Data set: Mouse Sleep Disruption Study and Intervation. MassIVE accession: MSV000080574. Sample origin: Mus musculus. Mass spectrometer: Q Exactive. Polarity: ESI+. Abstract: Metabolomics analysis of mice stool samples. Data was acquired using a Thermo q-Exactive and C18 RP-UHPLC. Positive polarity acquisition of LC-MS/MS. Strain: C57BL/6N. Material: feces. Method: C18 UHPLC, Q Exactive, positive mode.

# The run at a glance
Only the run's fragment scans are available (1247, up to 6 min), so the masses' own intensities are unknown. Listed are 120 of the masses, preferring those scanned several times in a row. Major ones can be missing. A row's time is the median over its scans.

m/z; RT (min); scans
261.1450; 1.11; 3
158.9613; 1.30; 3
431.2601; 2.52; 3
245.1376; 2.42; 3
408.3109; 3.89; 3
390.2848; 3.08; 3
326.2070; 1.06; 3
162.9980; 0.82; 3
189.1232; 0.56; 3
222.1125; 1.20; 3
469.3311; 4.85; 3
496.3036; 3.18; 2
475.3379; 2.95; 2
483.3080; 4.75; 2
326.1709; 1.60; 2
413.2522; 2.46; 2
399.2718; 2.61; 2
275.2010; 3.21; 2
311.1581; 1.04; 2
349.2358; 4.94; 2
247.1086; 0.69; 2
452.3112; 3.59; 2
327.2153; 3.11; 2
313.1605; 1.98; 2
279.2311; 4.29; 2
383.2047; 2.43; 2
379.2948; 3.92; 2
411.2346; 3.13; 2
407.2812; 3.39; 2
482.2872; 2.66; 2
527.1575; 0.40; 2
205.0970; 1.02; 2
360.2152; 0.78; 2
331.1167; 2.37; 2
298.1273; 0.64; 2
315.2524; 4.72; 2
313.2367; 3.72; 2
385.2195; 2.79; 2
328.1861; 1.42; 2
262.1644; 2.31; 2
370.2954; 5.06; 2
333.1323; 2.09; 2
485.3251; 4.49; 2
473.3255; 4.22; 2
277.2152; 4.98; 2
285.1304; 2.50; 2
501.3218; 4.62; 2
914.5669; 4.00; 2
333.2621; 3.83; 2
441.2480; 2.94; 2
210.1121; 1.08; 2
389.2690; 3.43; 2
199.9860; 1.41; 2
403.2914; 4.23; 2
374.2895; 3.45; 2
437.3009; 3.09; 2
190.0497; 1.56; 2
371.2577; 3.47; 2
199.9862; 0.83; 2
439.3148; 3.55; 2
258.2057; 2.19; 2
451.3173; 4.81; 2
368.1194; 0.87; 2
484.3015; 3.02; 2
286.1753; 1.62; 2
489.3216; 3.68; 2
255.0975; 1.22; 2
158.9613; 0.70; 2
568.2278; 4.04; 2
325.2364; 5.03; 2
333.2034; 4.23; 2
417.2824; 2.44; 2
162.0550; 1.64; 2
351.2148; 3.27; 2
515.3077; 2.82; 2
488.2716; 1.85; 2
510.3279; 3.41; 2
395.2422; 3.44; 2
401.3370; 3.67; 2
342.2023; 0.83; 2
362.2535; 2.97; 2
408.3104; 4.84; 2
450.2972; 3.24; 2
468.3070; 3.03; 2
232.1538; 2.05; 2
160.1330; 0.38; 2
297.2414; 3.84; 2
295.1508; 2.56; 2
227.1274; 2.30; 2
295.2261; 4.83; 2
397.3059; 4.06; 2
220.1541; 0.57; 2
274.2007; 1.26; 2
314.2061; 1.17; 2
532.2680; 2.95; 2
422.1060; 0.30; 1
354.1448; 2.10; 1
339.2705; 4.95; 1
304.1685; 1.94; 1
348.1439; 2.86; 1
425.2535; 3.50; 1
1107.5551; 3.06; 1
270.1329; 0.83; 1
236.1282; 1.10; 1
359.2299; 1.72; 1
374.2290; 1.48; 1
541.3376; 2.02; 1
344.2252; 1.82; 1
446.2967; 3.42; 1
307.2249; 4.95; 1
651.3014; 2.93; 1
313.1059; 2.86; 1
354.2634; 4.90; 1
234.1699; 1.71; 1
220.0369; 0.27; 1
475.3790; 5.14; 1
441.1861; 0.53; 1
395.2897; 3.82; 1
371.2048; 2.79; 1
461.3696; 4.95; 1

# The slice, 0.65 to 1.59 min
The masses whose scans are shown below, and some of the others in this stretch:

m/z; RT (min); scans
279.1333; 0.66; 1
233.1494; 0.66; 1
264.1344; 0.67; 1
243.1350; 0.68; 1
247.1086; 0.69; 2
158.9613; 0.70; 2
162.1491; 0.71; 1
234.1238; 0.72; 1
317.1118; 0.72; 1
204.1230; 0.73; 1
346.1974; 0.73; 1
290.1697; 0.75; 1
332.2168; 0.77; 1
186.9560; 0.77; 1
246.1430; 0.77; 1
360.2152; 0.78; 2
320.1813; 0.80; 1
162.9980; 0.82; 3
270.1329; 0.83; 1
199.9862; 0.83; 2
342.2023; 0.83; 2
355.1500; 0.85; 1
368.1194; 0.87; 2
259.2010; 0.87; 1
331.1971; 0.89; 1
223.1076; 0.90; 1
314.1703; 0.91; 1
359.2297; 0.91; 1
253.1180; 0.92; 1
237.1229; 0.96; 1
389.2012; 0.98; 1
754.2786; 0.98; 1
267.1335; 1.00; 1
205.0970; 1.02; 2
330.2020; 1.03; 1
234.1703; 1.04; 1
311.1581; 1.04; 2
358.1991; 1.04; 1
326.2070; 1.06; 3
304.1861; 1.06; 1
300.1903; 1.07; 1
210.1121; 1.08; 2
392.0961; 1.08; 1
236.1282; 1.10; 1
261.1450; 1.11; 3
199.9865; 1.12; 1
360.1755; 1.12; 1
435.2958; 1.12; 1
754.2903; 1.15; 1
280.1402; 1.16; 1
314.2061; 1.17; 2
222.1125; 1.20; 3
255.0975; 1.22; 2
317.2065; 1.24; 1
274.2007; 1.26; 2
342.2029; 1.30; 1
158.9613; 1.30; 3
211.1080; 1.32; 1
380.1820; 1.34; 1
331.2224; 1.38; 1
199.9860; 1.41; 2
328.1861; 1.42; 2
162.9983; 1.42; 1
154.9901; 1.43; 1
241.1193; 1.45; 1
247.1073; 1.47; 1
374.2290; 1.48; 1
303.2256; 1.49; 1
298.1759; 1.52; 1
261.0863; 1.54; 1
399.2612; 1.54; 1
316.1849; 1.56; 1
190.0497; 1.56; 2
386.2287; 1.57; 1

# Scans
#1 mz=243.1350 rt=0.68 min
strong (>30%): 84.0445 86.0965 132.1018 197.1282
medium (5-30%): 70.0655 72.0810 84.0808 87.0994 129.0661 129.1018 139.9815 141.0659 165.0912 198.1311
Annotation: Peaks explained: 197.1282 C10H17N2O2+, 132.1018 C6H14NO2+, 86.0965 C5H12N+, 84.0445 C4H6NO+. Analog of Pyroglutamylvaline (CC(C)C(NC(=O)C1CCC(=O)N1)C(=O)O); mass difference +14.0157, +CH2. 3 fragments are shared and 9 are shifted. That gives C11H18N2O4 ([M+H]+). Most simply one more CH2 (methylated form or homolog), position undetermined. The scaffold is a hypothesis.

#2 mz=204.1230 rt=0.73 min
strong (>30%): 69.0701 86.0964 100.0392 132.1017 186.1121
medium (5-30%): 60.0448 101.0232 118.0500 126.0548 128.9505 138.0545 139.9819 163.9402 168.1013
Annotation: Assigned product ions: 186.1121 C9H16NO3+, 132.1017 C6H14NO2+, 100.0392 C4H6NO2+, 86.0964 C5H12N+, 69.0701 C5H9+, 60.0448 C2H6NO+. Ion formula C9H18NO4+; adduct and structure open. (p = 1.00)

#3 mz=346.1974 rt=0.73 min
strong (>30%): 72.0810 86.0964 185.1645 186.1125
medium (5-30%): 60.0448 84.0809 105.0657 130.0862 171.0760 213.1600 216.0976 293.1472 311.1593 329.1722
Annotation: Assigned product ions: 86.0964 C5H12N+, 72.0810 C4H10N+. Ion C15H28N3O6+, likely [M+H]+ of C15H27N3O6; structure open. (p = 0.98). Class: Polypeptides.
Chance of each structure for C15H27N3O6 [M+H]+: Val-Leu-Asp, CC(C)CC(NC(=O)C(N)C(C)C)C(=O)NC(CC(=O)O)C(=O)O, p=0.07; Val-Ile-Asp, CCC(C)C(NC(=O)C(N)C(C)C)C(=O)NC(CC(=O)O)C(=O)O, p=0.04; none of these, p=0.89

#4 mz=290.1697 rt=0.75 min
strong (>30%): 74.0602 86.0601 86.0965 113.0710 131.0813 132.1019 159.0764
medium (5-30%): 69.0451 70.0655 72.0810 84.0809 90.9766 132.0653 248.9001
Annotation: Fragment formulas: 131.0813 C5H11N2O2+, 86.0965 C5H12N+. Ion C12H24N3O5+, likely [M+H]+ of C12H23N3O5; structure open. (p = 0.97). Class: Carboxylic acids and derivatives.
Chance of each structure for C12H23N3O5 [M+H]+: Gly-Thr-Leu, CC(C)CC(NC(=O)C(NC(=O)CN)C(C)O)C(=O)O, p=0.15; Gly-Thr-Ile, CCC(C)C(NC(=O)C(NC(=O)CN)C(C)O)C(=O)O, p=0.03; none of these, p=0.82

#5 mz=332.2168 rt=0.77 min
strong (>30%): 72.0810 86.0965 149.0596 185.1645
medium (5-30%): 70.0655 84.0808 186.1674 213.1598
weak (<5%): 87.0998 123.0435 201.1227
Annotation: Assigned product ions: 185.1645 C10H21N2O+, 149.0596 C9H9O2+, 86.0965 C5H12N+, 72.0810 C4H10N+. Ion C15H30N3O5+, likely [M+H]+ of C15H29N3O5; structure open. (p = 0.99)

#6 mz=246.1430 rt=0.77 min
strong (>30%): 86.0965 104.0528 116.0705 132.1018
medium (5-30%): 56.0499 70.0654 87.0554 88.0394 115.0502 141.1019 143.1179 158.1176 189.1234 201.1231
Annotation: Fragment formulas: 132.1018 C6H14NO2+, 116.0705 C5H10NO2+, 86.0965 C5H12N+. Ion C10H20N3O4+, likely [M+H]+ of C10H19N3O4; structure open. (p = 0.95). Class: Carboxylic acids and derivatives.
Chance of each structure for C10H19N3O4 [M+H]+: Asparaginyl-Isoleucine, CCC(C)C(NC(=O)C(N)CC(N)=O)C(=O)O, p=0.07; Asn-Leu, CC(C)CC(NC(=O)C(N)CC(N)=O)C(=O)O, p=0.05; none of these, p=0.88

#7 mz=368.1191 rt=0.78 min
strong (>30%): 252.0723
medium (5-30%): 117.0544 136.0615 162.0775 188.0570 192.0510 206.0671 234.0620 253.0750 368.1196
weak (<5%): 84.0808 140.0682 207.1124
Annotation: Fragments: 252.0723 C9H10N5O4+, 136.0615 C5H6N5+. Ion C14H18N5O7+, likely [M+H]+ of C14H17N5O7; structure open. (p = 1.00). Class: Purine nucleosides.
Chance of each structure for C14H17N5O7 [M+H]+: O=C(O)CC(Nc1ncnc2c1ncn2C1CC(O)C(CO)O1)C(=O)O (in silico), p=0.21; none of these, p=0.79

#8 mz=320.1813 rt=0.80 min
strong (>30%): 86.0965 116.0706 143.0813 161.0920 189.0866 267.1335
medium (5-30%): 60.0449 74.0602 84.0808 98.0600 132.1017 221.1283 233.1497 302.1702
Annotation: Peaks explained: 189.0866 C7H13N2O4+, 143.0813 C6H11N2O2+, 116.0706 C5H10NO2+. Ion C13H26N3O6+, likely [M+H]+ of C13H25N3O6; structure open. (p = 0.95). Class: Carboxylic acids and derivatives.
Chance of each structure for C13H25N3O6 [M+H]+: Ser-Thr-Ile, CCC(C)C(NC(=O)C(NC(=O)C(N)CO)C(C)O)C(=O)O, p=0.11; Ser-Thr-Leu, CC(C)CC(NC(=O)C(NC(=O)C(N)CO)C(C)O)C(=O)O, p=0.09; none of these, p=0.80

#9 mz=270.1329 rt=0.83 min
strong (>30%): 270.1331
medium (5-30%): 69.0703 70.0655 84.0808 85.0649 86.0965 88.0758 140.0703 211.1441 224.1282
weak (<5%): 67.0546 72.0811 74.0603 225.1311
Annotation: Ion C13H20NO5+, likely [M+H]+ of C13H19NO5; structure open. (p = 0.77)

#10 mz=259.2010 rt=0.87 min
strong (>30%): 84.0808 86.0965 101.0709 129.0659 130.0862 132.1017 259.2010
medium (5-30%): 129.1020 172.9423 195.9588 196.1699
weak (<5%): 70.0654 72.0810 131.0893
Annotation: Assigned ions: 132.1017 C6H14NO2+, 130.0862 C6H12NO2+, 129.0659 C5H9N2O2+, 101.0709 C4H9N2O+, 86.0965 C5H12N+, 84.0808 C5H10N+. Ion C13H27N2O3+, likely [M+H]+ of C13H26N2O3; structure open. (p = 0.94) Class: Carboxylic acids and derivatives.

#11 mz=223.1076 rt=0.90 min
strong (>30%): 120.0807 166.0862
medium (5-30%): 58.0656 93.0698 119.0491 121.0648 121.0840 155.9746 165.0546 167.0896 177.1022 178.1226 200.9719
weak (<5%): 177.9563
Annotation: Neutral losses: CH2O2 (formic acid (or H2O + CO)) to 177.1022. Characteristic ions: 120.0807 phenylalanine immonium. Glycyl-L-phenylalanine, C11H14N2O3, [M+H]+, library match (level 2). SMILES C(c1ccccc1)C(NC(=O)CN)C(=O)O No standard was run, so an isomer is possible. Belongs to Organic acids and derivatives > Carboxylic acids and derivatives.

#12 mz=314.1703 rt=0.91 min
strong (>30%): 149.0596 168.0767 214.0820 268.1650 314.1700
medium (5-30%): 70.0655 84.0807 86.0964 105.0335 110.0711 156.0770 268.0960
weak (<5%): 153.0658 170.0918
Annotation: Ion formula C14H24N3O5+; adduct and structure open. This ion alone may not settle the call. (p = 0.90)

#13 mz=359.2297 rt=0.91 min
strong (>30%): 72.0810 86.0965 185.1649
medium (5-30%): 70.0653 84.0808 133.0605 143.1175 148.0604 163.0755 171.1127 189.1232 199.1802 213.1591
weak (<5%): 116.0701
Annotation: Peaks explained: 213.1591 C11H21N2O2+, 199.1802 C11H23N2O+, 185.1649 C10H21N2O+, 86.0965 C5H12N+, 72.0810 C4H10N+, 70.0653 C4H8N+. Ion C16H31N4O5+, likely [M+H]+ of C16H30N4O5; structure open. (p = 0.97) Class: Polypeptides.

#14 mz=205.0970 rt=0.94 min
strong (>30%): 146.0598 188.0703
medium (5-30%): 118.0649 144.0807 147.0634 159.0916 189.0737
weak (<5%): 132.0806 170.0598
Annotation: Neutral losses: H3N (ammonia) to 188.0703, CH2O2 (formic acid (or H2O + CO)) to 159.0916. Characteristic ions: 159.0916 tryptophan immonium. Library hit: Tryptophan; C11H12N2O2; [M+H]+; NC(Cc1c[nH]c2ccccc12)C(=O)O. Alternative with the same formula: O=C(O)CNCc1c[nH]c2ccccc12. (Organoheterocyclic compounds > Indoles and derivatives)

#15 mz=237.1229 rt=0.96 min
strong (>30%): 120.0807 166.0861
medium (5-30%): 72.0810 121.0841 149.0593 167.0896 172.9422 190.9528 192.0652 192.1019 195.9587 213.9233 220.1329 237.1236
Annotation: Assigned product ions: 166.0861 C9H12NO2+, 120.0807 C8H10N+, 72.0810 C4H10N+. Ion C12H17N2O3+, likely [M+H]+ of C12H16N2O3; structure open. (p = 0.93). Class: Carboxylic acids and derivatives.
Chance of each structure for C12H16N2O3 [M+H]+: Ala-phe, CC(N)C(=O)NC(Cc1ccccc1)C(=O)O, p=0.16; beta-Ala-Phe, NCCC(=O)NC(Cc1ccccc1)C(=O)O, p=0.10; 2-[[2-(methylamino)acetyl]amino]-3-phenylpropanoic acid, CNCC(=O)NC(Cc1ccccc1)C(=O)O (in silico), p=0.03; none of these, p=0.71

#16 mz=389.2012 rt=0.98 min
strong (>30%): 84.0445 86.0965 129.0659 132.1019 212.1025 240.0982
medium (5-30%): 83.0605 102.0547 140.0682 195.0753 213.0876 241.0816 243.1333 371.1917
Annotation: Peaks explained: 240.0982 C10H14N3O4+, 212.1025 C9H14N3O3+, 132.1019 C6H14NO2+, 129.0659 C5H9N2O2+, 86.0965 C5H12N+, 84.0445 C4H6NO+. Ion C16H29N4O7+, likely [M+H]+ of C16H28N4O7; structure open. (p = 0.99). Class: Carboxylic acids and derivatives.
Chance of each structure for C16H28N4O7 [M+H]+: Gln-Glu-Leu, CC(C)CC(NC(=O)C(CCC(=O)O)NC(=O)C(N)CCC(N)=O)C(=O)O, p=0.34; Gln-Glu-Ile, CCC(C)C(NC(=O)C(CCC(=O)O)NC(=O)C(N)CCC(N)=O)C(=O)O, p=0.09; Glu-Gln-Leu, CC(C)CC(NC(=O)C(CCC(N)=O)NC(=O)C(N)CCC(=O)O)C(=O)O, p=0.08; none of these, p=0.49

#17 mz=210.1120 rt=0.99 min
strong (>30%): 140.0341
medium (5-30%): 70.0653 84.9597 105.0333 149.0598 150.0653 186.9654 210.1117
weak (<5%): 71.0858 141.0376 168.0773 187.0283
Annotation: Fragments: 149.0598 C9H9O2+, 140.0341 C6H6NO3+, 105.0333 C7H5O+, 71.0858 C5H11+, 70.0653 C4H8N+. Ion C11H16NO3+, likely [M+H]+ of C11H15NO3; structure open. (p = 0.92).
Chance of each structure for C11H15NO3 [M+H]+: CC(C)CCOC(=O)c1cccnc1O (in silico), p=0.13; none of these, p=0.87

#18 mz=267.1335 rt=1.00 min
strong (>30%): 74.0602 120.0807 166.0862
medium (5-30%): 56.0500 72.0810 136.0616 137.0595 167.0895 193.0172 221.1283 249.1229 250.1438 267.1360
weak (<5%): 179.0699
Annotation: Fragment formulas: 166.0862 C9H12NO2+, 120.0807 C8H10N+, 74.0602 C3H8NO+, 72.0810 C4H10N+. Level 2: H-Thr-Phe-OH | C13H18N2O4 | [M+H]+ | CC(O)C(N)C(=O)NC(Cc1ccccc1)C(=O)O. Compound class: Carboxylic acids and derivatives.

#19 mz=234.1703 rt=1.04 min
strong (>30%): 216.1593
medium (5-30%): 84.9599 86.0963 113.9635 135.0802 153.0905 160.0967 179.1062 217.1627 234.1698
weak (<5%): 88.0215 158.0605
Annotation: Peaks explained: 216.1593 C11H22NO3+, 160.0967 C7H14NO3+, 153.0905 C9H13O2+, 135.0802 C9H11O+. Ion C11H24NO4+, likely [M+H]+ of C11H23NO4; structure open. (p = 0.84)

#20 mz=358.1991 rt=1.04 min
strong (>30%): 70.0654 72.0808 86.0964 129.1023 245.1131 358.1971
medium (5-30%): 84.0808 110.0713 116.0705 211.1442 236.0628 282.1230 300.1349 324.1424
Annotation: Ion C16H28N3O6+, likely [M+H]+ of C16H27N3O6; structure open. (p = 0.95)

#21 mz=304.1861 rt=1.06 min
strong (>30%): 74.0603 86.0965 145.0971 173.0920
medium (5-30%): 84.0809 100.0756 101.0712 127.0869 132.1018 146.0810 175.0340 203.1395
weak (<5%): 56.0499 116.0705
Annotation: Assigned ions: 173.0920 C7H13N2O3+, 145.0971 C6H13N2O2+, 86.0965 C5H12N+, 74.0603 C3H8NO+. Ion C13H26N3O5+, likely [M+H]+ of C13H25N3O5; structure open. (p = 0.98). Class: Polypeptides.
Chance of each structure for C13H25N3O5 [M+H]+: Ala-Thr-Leu, CC(C)CC(NC(=O)C(NC(=O)C(C)N)C(C)O)C(=O)O, p=0.11; Thr-Ala-Leu, CC(C)CC(NC(=O)C(C)NC(=O)C(N)C(C)O)C(=O)O, p=0.06; Ala-Thr-Ile, CCC(C)C(NC(=O)C(NC(=O)C(C)N)C(C)O)C(=O)O, p=0.04; none of these, p=0.79

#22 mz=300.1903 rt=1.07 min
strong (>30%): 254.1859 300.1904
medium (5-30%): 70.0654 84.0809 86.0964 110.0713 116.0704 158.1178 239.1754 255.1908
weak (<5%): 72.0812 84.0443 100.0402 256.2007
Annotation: Ion C14H26N3O4+, likely [M+H]+ of C14H25N3O4; structure open. (p = 0.94)

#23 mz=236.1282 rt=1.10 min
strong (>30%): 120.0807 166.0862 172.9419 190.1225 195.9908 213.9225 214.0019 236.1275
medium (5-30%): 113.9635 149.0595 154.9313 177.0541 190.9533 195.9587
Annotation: Fragments: 190.1225 C12H16NO+, 177.0541 C10H9O3+, 166.0862 C9H12NO2+, 149.0595 C9H9O2+, 120.0807 C8H10N+. Ion C13H18NO3+, likely [M+H]+ of C13H17NO3; structure open. (p = 0.96) Class: Carboxylic acids and derivatives.

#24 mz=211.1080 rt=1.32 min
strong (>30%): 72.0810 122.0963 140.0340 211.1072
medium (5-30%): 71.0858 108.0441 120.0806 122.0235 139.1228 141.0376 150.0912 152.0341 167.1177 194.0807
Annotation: Peaks explained: 152.0341 C7H6NO3+, 140.0340 C6H6NO3+, 122.0963 C8H12N+, 72.0810 C4H10N+. Ion C10H15N2O3+, likely [M+H]+ of C10H14N2O3; structure open. (p = 0.89).
Chance of each structure for C10H14N2O3 [M+H]+: NCCCCn1c(C=O)ccc1C(=O)O (in silico), p=0.12; none of these, p=0.88

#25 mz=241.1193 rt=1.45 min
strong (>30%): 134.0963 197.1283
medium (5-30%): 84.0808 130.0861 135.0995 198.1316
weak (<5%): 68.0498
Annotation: Peaks explained: 197.1283 C10H17N2O2+, 134.0963 C9H12N+, 130.0861 C6H12NO2+, 84.0808 C5H10N+. Ion C11H17N2O4+, likely [M+H]+ of C11H16N2O4; structure open. (p = 0.91). Class: Carboxylic acids and derivatives.
Chance of each structure for C11H16N2O4 [M+H]+: NC(CCCCn1cccc1C(=O)O)C(=O)O (in silico), p=0.12; none of these, p=0.88

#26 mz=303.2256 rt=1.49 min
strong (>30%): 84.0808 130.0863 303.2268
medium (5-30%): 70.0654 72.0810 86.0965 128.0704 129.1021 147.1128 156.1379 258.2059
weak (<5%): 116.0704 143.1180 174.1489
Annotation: Fragment formulas: 130.0863 C6H12NO2+, 86.0965 C5H12N+, 84.0808 C5H10N+. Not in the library, but it fragments like Lys-C8:0 (CCCCCCCC(=O)NC(CCCCN)C(=O)O) offset by +30.0106 = +CH2O. 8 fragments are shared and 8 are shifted. Likely C15H30N2O4, observed as [M+H]+. The formula is firmer than the structure.

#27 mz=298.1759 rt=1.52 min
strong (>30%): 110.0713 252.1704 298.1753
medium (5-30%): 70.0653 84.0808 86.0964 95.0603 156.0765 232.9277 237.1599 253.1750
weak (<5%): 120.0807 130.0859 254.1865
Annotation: Fragment formulas: 252.1704 C13H22N3O2+, 110.0713 C5H8N3+, 95.0603 C5H7N2+, 84.0808 C5H10N+. Level 3: related to the [M+H]+ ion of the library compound, CCCCCCCCC(=O)NC(Cc1c[nH]cn1)C(=O)O, with +O -CH2 (+1.9793 Da). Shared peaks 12, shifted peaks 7. Ion C14H24N3O4+, neutral C14H23N3O4. The formula is firmer than the structure.

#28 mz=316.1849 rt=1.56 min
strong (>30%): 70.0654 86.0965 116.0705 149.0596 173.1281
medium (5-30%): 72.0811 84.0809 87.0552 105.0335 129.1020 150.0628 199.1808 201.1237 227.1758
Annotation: Fragment formulas: 149.0596 C9H9O2+, 116.0705 C5H10NO2+, 86.0965 C5H12N+, 70.0654 C4H8N+. Ion C14H26N3O5+, likely [M+H]+ of C14H25N3O5; structure open. (p = 0.96). Class: Carboxylic acids and derivatives.
Chance of each structure for C14H25N3O5 [M+H]+: Ser-Ile-Pro, CCC(C)C(NC(=O)C(N)CO)C(=O)N1CCCC1C(=O)O, p=0.17; Ser-Leu-Pro, CC(C)CC(NC(=O)C(N)CO)C(=O)N1CCCC1C(=O)O, p=0.05; Ile-Ser-Pro, CCC(C)C(N)C(=O)NC(CO)C(=O)N1CCCC1C(=O)O, p=0.05; none of these, p=0.73

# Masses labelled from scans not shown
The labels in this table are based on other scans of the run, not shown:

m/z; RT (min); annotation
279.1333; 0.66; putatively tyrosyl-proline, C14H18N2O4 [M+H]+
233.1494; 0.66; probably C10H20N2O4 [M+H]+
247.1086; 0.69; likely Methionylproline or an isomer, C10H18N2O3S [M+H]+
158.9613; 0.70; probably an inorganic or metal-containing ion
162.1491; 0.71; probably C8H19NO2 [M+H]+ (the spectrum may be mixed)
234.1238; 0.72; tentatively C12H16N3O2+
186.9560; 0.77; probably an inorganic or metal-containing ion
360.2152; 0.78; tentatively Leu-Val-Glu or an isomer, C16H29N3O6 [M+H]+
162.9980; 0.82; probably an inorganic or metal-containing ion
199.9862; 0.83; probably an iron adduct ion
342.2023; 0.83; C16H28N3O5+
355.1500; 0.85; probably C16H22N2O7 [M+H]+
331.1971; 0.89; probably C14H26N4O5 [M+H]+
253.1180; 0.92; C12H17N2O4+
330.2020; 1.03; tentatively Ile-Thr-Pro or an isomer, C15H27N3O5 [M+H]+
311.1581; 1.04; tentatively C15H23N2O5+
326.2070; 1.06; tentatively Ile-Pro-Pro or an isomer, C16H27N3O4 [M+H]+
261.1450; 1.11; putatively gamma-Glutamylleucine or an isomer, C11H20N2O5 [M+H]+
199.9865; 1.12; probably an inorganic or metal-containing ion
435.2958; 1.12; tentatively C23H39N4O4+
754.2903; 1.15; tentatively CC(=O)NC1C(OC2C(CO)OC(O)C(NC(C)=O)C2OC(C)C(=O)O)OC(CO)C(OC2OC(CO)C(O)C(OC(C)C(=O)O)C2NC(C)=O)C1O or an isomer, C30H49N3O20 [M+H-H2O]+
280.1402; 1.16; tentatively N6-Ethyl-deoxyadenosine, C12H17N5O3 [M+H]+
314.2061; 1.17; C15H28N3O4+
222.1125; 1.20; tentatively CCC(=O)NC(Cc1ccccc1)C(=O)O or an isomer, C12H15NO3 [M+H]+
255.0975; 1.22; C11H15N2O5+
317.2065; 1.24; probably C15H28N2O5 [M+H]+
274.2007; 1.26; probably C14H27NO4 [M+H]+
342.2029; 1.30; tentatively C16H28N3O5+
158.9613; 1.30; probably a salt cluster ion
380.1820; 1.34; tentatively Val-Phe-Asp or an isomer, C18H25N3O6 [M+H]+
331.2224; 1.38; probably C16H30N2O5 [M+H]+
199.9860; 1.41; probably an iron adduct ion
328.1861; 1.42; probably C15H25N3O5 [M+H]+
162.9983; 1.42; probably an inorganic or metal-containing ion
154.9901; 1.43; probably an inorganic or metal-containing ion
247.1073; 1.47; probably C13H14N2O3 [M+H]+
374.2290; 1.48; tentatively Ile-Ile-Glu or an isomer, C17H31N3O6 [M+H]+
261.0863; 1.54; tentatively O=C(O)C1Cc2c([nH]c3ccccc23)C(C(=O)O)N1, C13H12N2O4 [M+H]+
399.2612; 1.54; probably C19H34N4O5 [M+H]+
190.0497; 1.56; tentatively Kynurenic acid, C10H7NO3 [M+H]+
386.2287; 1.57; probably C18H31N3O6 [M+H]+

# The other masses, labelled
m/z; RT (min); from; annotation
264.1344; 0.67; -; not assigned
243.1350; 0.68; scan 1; probably C11H18N2O4 [M+H]+
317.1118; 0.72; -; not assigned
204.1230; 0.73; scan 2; C9H18NO4+
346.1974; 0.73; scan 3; probably C15H27N3O6 [M+H]+
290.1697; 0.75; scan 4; probably C12H23N3O5 [M+H]+
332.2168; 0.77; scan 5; probably C15H29N3O5 [M+H]+
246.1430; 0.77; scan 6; probably C10H19N3O4 [M+H]+
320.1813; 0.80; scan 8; probably C13H25N3O6 [M+H]+
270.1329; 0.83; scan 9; probably C13H19NO5 [M+H]+
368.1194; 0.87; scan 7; probably C14H17N5O7 [M+H]+
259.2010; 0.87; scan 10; probably C13H26N2O3 [M+H]+
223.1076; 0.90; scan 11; putatively Glycyl-L-phenylalanine, C11H14N2O3 [M+H]+
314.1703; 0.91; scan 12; probably C14H24N3O5+
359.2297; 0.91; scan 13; probably C16H30N4O5 [M+H]+
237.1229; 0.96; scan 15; probably C12H16N2O3 [M+H]+
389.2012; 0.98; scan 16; probably C16H28N4O7 [M+H]+
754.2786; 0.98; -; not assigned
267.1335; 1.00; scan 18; putatively H-Thr-Phe-OH, C13H18N2O4 [M+H]+
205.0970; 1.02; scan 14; putatively Tryptophan or an isomer, C11H12N2O2 [M+H]+
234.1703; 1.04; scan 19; probably C11H23NO4 [M+H]+
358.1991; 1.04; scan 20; probably C16H27N3O6 [M+H]+
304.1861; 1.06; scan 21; probably C13H25N3O5 [M+H]+
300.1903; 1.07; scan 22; probably C14H25N3O4 [M+H]+
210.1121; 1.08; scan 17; probably C11H15NO3 [M+H]+
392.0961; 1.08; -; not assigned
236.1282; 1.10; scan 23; probably C13H17NO3 [M+H]+
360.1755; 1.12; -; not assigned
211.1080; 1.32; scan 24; probably C10H14N2O3 [M+H]+
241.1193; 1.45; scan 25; probably C11H16N2O4 [M+H]+
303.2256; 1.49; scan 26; probably C15H30N2O4 [M+H]+
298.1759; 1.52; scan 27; probably C14H23N3O4 [M+H]+
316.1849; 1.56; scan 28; probably C14H25N3O5 [M+H]+